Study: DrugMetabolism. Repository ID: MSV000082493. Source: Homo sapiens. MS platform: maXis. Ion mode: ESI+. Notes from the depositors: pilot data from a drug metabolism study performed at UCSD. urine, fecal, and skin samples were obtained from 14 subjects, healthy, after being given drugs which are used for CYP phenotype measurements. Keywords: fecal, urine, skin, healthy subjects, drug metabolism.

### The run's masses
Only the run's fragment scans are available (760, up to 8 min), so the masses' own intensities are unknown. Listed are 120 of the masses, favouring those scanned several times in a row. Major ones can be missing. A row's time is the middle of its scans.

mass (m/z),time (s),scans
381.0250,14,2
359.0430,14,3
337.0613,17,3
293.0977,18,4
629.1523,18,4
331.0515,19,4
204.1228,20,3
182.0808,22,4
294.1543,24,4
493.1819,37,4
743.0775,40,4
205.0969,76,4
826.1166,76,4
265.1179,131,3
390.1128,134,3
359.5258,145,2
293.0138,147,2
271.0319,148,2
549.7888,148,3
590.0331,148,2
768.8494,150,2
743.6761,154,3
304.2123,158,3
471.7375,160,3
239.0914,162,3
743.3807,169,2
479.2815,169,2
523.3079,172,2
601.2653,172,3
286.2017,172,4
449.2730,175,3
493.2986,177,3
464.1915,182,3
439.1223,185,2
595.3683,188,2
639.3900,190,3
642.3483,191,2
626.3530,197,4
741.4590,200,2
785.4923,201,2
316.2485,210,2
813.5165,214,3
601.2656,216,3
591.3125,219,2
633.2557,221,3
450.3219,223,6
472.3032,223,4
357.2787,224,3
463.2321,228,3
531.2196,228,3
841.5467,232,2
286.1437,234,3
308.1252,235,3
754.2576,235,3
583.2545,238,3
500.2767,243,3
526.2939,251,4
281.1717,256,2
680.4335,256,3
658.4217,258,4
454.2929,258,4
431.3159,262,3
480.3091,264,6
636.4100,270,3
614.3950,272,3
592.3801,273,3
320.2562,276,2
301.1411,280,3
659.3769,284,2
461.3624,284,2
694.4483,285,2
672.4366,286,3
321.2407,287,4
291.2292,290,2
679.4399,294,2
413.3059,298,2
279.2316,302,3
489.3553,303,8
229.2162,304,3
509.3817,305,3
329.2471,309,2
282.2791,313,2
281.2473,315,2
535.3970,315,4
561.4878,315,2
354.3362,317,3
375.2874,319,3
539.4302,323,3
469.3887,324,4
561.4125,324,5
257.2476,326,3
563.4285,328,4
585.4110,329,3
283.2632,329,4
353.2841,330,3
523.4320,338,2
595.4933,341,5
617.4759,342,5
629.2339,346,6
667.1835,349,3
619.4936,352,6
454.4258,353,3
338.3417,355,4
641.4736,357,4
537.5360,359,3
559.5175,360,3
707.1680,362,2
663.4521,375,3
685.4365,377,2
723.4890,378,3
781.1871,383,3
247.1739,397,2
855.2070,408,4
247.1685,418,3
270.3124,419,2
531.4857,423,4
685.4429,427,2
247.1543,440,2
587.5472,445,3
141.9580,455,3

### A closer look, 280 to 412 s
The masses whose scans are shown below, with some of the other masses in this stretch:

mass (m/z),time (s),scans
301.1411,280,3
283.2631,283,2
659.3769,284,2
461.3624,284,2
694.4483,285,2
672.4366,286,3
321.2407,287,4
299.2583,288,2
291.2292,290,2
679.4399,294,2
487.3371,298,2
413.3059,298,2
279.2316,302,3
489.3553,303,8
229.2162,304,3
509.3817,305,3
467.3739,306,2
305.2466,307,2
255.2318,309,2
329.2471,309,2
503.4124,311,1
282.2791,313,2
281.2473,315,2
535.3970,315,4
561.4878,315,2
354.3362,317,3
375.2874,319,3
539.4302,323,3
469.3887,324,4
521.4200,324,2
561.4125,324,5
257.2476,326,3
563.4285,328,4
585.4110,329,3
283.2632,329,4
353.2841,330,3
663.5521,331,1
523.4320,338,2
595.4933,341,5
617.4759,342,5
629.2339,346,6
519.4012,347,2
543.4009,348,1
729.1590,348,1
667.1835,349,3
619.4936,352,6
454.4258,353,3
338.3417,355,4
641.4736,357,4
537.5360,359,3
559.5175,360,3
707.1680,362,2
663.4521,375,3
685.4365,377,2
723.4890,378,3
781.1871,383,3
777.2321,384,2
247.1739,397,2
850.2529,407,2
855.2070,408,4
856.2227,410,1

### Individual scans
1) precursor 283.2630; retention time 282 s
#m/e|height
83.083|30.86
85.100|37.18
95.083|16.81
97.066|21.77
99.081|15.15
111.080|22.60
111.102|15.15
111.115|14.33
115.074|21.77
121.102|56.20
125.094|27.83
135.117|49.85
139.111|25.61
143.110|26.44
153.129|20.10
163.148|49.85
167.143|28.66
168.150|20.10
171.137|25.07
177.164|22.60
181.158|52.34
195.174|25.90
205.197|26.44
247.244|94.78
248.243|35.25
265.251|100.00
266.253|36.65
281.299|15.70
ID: Composition C18H35O2+; not identified further. (p = 0.99)

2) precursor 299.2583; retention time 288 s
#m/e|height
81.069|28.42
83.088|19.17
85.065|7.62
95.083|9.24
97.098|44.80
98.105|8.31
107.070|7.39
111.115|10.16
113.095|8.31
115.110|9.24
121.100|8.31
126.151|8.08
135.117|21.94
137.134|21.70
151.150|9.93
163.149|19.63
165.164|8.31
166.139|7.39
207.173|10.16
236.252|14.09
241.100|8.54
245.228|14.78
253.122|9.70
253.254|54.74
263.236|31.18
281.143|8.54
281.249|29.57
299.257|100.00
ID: Assigned ions: 281.249 C18H33O2+, 263.236 C18H31O+, 253.254 C17H33O+, 137.134 C10H17+, 135.117 C10H15+, 81.069 C6H9+. Composition C18H35O3+; not identified further. (p = 0.97).
Chance of each structure for C18H34O3 [M+H]+:
FA 18:1+1O, CCCCCCCCC1OC1CCCCCCCC(=O)O 0.07
something else 0.93

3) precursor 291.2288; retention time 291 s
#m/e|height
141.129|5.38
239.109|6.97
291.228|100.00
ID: Best ion formula, uncertain: C17H32NaO2+. Another ion of the same compound would help confirm this.

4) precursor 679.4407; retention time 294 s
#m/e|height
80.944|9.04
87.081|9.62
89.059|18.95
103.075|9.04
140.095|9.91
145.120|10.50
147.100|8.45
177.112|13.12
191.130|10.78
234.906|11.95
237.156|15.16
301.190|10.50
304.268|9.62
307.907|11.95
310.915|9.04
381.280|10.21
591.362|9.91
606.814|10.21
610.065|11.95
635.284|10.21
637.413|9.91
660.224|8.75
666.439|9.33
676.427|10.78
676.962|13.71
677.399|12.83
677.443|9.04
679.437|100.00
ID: Best ion formula, uncertain: C33H68KO11+. Another ion of the same compound would help confirm this.

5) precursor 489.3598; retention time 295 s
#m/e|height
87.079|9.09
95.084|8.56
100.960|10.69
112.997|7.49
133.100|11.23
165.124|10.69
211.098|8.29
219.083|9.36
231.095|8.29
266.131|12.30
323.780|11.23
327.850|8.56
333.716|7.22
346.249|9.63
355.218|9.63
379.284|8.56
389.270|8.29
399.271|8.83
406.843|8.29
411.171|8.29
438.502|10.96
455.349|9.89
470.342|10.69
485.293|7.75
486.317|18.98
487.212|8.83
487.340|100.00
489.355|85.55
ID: Best ion formula, uncertain: C30H49O5+. A better scan would help confirm this.

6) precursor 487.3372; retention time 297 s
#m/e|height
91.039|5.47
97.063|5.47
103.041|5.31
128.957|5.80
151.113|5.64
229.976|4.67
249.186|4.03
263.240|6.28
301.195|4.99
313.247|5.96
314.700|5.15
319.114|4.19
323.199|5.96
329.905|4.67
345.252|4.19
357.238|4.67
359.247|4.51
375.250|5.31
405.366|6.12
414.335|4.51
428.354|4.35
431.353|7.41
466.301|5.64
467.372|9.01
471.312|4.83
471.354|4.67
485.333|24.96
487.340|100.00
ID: Best ion formula, uncertain: C28H48NaO5+. Another ion of the same compound would help confirm this.

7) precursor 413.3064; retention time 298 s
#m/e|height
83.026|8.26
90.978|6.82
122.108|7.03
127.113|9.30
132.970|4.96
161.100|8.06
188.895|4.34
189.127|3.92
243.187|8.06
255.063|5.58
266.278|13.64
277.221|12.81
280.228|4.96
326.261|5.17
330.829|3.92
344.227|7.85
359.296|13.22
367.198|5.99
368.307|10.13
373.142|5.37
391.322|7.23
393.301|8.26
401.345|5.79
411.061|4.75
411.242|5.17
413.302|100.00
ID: Best ion formula, uncertain: C27H41O3+. A better scan would help confirm this.

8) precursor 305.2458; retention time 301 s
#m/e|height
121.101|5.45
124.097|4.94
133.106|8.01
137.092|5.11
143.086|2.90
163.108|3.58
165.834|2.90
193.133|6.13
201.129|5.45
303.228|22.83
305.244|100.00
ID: Best ion formula, uncertain: C20H33O2+. A better scan would help confirm this.

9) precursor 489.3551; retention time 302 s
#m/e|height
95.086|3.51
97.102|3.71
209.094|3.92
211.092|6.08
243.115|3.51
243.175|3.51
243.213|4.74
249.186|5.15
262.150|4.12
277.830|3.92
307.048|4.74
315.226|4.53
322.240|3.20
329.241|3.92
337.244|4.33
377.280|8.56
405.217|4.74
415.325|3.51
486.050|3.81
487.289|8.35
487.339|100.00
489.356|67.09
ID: Composition C30H49O5+; not identified further. A better scan would help confirm this.

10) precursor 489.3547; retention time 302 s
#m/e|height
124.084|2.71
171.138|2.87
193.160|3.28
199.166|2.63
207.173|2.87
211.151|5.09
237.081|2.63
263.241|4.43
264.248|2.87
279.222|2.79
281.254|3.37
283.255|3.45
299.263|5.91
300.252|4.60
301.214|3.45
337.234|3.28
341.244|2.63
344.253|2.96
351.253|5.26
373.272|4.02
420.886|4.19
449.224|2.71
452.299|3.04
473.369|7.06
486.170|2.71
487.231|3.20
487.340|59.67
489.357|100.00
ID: Composition C30H49O5+; not identified further. A better scan would help confirm this.

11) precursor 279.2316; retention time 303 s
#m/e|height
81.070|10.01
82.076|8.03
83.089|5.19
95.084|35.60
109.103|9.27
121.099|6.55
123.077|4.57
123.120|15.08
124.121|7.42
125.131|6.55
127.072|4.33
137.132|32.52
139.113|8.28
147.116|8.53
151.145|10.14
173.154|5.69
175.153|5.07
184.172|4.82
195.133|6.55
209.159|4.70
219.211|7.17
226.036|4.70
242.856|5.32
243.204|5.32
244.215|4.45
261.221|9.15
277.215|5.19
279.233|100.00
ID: Precursor loses H2O to 261.221, C2H4O2 to 219.211. Composition C18H31O2+; not identified further.

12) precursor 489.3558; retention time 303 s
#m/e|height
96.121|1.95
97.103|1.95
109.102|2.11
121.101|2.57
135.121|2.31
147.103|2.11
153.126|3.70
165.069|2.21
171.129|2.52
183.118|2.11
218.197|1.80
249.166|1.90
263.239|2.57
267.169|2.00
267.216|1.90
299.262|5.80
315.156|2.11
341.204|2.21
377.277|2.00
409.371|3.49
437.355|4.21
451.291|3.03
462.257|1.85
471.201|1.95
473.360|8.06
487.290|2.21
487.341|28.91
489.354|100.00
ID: Composition C30H49O5+; not identified further. A better scan would help confirm this.

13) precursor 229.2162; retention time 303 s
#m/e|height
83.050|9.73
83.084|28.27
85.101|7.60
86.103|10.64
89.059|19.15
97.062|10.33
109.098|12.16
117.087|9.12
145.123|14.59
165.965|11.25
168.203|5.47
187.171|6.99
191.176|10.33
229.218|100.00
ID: Precursor loses C3H6 to 187.171. Likely formula C14H28O2 ([M+H]+, ion C14H29O2+). (p = 0.89).
Chance of each structure for C14H28O2 [M+H]+:
Myristic acid, CCCCCCCCCCCCCC(=O)O 0.23
7,11-dimethyldodecanoic acid, CC(C)CCCC(C)CCCCCC(=O)O 0.11
CC(C)CCCCCC(C)CCCC(=O)O (in silico) 0.03
something else 0.63

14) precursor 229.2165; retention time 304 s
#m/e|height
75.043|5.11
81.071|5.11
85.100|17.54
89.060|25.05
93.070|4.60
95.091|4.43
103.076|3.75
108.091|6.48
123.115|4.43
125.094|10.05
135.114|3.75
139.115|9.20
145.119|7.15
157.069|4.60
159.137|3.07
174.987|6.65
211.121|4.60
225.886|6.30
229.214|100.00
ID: Assigned ions: 125.094 C8H13O+, 123.115 C9H15+, 93.070 C7H9+, 85.100 C6H13+, 81.071 C6H9+, 75.043 C3H7O2+. Likely formula C14H28O2 ([M+H]+, ion C14H29O2+). (p = 0.89). Class: Fatty Acyls.
Chance of each structure for C14H28O2 [M+H]+:
Ethyl dodecanoate, CCCCCCCCCCCC(=O)OCC 0.09
Dodecyl acetate, CCCCCCCCCCCCOC(C)=O 0.05
Myristic acid, CCCCCCCCCCCCCC(=O)O 0.05
something else 0.81

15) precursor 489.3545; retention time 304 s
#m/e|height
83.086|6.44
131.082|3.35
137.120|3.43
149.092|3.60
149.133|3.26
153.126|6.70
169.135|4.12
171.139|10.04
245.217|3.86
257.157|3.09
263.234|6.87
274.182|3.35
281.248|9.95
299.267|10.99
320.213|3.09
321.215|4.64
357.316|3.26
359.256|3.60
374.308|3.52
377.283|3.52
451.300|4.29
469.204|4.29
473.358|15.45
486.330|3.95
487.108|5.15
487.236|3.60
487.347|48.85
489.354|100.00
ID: Best ion formula, uncertain: C30H49O5+. A better scan would help confirm this.

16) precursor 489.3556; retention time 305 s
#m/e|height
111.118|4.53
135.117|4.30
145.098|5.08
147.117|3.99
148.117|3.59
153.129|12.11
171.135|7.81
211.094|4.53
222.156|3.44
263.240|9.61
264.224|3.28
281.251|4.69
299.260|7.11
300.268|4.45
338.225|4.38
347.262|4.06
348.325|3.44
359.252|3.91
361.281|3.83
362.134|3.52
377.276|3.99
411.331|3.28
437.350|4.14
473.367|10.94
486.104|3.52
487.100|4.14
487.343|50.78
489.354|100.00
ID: Best ion formula, uncertain: C30H49O5+. A better scan would help confirm this.

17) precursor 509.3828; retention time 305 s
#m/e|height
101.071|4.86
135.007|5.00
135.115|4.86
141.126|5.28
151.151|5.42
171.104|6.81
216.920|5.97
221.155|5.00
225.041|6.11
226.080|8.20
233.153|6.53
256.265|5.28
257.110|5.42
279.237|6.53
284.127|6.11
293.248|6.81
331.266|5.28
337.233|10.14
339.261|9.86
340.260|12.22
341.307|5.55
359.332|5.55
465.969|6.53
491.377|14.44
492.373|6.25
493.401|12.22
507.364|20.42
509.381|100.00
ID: Best ion formula, uncertain: C30H53O6+.

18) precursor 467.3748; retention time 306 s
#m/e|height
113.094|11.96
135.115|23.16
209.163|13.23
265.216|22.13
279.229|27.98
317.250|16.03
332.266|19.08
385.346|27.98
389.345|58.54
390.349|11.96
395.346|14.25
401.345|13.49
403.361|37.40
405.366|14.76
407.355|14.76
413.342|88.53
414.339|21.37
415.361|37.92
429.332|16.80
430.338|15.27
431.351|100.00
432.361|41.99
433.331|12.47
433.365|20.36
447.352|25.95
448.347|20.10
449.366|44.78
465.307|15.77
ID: Precursor loses H2O to 449.366, 2 H2O to 431.351, 3 H2O to 413.342, CH2O2 + H2O to 403.361. Best ion formula, uncertain: C28H51O5+. A better scan would help confirm this.

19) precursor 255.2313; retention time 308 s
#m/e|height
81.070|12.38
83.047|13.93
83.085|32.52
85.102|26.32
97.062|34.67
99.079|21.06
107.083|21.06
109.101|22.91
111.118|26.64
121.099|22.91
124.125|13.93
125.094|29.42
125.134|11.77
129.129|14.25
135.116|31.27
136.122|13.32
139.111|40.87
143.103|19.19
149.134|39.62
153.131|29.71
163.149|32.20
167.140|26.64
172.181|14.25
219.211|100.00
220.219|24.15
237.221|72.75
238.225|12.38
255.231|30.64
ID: Composition C16H31O2+; not identified further. (p = 1.00)

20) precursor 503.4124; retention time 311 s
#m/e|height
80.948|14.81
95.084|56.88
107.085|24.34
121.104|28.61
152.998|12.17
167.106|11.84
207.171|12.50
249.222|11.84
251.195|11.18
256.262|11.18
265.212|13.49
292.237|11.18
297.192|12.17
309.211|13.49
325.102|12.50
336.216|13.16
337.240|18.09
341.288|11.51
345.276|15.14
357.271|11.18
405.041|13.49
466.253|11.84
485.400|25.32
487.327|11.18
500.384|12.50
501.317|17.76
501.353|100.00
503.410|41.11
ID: Precursor loses H2O to 485.400. Best ion formula, uncertain: C32H55O4+. A better scan would help confirm this. Much of the strong signal is not assigned to this ion.

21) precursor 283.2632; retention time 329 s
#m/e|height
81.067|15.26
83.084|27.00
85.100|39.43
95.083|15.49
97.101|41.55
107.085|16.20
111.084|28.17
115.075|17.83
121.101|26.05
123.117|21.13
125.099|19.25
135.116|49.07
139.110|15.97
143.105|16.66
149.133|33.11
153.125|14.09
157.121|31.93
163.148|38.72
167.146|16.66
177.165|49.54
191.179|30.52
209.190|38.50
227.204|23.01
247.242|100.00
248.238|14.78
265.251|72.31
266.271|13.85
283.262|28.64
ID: Composition C18H35O2+; not identified further. (p = 1.00)

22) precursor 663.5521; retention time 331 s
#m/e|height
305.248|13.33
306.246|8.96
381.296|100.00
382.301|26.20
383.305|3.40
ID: Best ion formula, uncertain: C41H75O6+.

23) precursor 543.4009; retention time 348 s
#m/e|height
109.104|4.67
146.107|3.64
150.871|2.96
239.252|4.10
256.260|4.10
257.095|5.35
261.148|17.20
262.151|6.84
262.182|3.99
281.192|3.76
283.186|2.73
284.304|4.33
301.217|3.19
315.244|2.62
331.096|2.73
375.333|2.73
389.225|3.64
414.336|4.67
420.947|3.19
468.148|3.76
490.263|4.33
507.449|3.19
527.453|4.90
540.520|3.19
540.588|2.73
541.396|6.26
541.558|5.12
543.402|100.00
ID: Best ion formula, uncertain: C32H56NaO5+. Another ion of the same compound would help confirm this.

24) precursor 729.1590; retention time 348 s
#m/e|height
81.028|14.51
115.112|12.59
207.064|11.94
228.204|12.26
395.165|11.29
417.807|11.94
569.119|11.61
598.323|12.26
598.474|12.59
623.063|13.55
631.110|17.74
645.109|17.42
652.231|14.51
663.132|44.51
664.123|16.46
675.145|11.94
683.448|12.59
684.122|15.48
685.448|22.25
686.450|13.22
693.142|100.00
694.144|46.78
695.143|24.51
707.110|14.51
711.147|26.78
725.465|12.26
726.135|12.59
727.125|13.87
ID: Fragment formulas: 711.147 C27H30F3N2O17+, 693.142 C27H28F3N2O16+. Best formula C27H31F3N2O18 as [M+H]+; not identified further.

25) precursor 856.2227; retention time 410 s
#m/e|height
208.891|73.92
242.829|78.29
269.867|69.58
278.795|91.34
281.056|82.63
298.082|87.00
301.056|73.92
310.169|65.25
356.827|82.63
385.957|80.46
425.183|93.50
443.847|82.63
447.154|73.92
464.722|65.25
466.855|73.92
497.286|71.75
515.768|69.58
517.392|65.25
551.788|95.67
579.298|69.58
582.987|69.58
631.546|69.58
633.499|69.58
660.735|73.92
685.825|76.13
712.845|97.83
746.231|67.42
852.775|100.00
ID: Best ion formula, uncertain: C42H40NaO18+. The selected precursor is its M+1 isotope peak.

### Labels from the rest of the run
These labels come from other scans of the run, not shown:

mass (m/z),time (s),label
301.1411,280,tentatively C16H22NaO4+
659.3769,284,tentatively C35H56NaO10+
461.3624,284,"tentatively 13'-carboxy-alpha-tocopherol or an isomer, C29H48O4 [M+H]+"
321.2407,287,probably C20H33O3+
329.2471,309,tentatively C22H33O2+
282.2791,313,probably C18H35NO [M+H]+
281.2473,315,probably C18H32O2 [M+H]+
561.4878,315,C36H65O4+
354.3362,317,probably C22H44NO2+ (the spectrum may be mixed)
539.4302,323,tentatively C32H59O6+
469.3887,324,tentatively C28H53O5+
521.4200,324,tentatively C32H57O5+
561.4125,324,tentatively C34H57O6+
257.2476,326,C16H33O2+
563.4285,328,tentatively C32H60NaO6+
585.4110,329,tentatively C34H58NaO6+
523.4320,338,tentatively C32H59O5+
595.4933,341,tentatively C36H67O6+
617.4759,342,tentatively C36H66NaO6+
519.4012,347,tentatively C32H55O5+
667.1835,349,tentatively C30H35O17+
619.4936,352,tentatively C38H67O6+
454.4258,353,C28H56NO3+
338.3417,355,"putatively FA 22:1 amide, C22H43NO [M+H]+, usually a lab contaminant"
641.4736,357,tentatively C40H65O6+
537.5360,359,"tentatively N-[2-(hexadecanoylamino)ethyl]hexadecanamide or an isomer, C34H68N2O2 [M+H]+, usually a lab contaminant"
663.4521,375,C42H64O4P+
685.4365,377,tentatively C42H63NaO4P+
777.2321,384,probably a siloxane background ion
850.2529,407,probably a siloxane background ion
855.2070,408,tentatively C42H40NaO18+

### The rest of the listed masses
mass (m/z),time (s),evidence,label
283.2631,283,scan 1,C18H35O2+
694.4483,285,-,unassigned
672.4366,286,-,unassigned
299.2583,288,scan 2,C18H35O3+
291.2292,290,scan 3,tentatively C17H32NaO2+
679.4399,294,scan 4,tentatively C33H68KO11+
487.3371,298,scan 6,tentatively C28H48NaO5+
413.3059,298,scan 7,tentatively C27H41O3+
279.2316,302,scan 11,probably C18H31O2+
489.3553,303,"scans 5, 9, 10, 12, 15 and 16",tentatively C30H49O5+
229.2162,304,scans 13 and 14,probably C14H28O2 [M+H]+
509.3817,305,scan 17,tentatively C30H53O6+
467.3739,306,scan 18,tentatively C28H51O5+
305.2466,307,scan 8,tentatively C20H33O2+
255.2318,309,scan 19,C16H31O2+
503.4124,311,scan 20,tentatively C32H55O4+ (the spectrum may be mixed)
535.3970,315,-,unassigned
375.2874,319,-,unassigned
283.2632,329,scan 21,C18H35O2+
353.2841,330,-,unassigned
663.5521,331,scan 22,tentatively C41H75O6+
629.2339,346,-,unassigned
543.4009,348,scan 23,tentatively C32H56NaO5+
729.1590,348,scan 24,probably C27H31F3N2O18 [M+H]+
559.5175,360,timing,"probably [M+Na]+ of the molecule that gives 537.5360 (tentatively N-[2-(hexadecanoylamino)ethyl]hexadecanamide or an isomer), usually a lab contaminant"
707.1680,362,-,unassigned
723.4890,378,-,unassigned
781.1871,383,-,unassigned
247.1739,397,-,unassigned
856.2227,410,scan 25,perhaps an isotope peak of C42H40NaO18+

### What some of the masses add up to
- At 359 s, 2 masses probably come from one molecule, tentatively N-[2-(hexadecanoylamino)ethyl]hexadecanamide or an isomer (C34H68N2O2), usually a lab contaminant: 537.5360 [M+H]+ and 559.5175 [M+Na]+.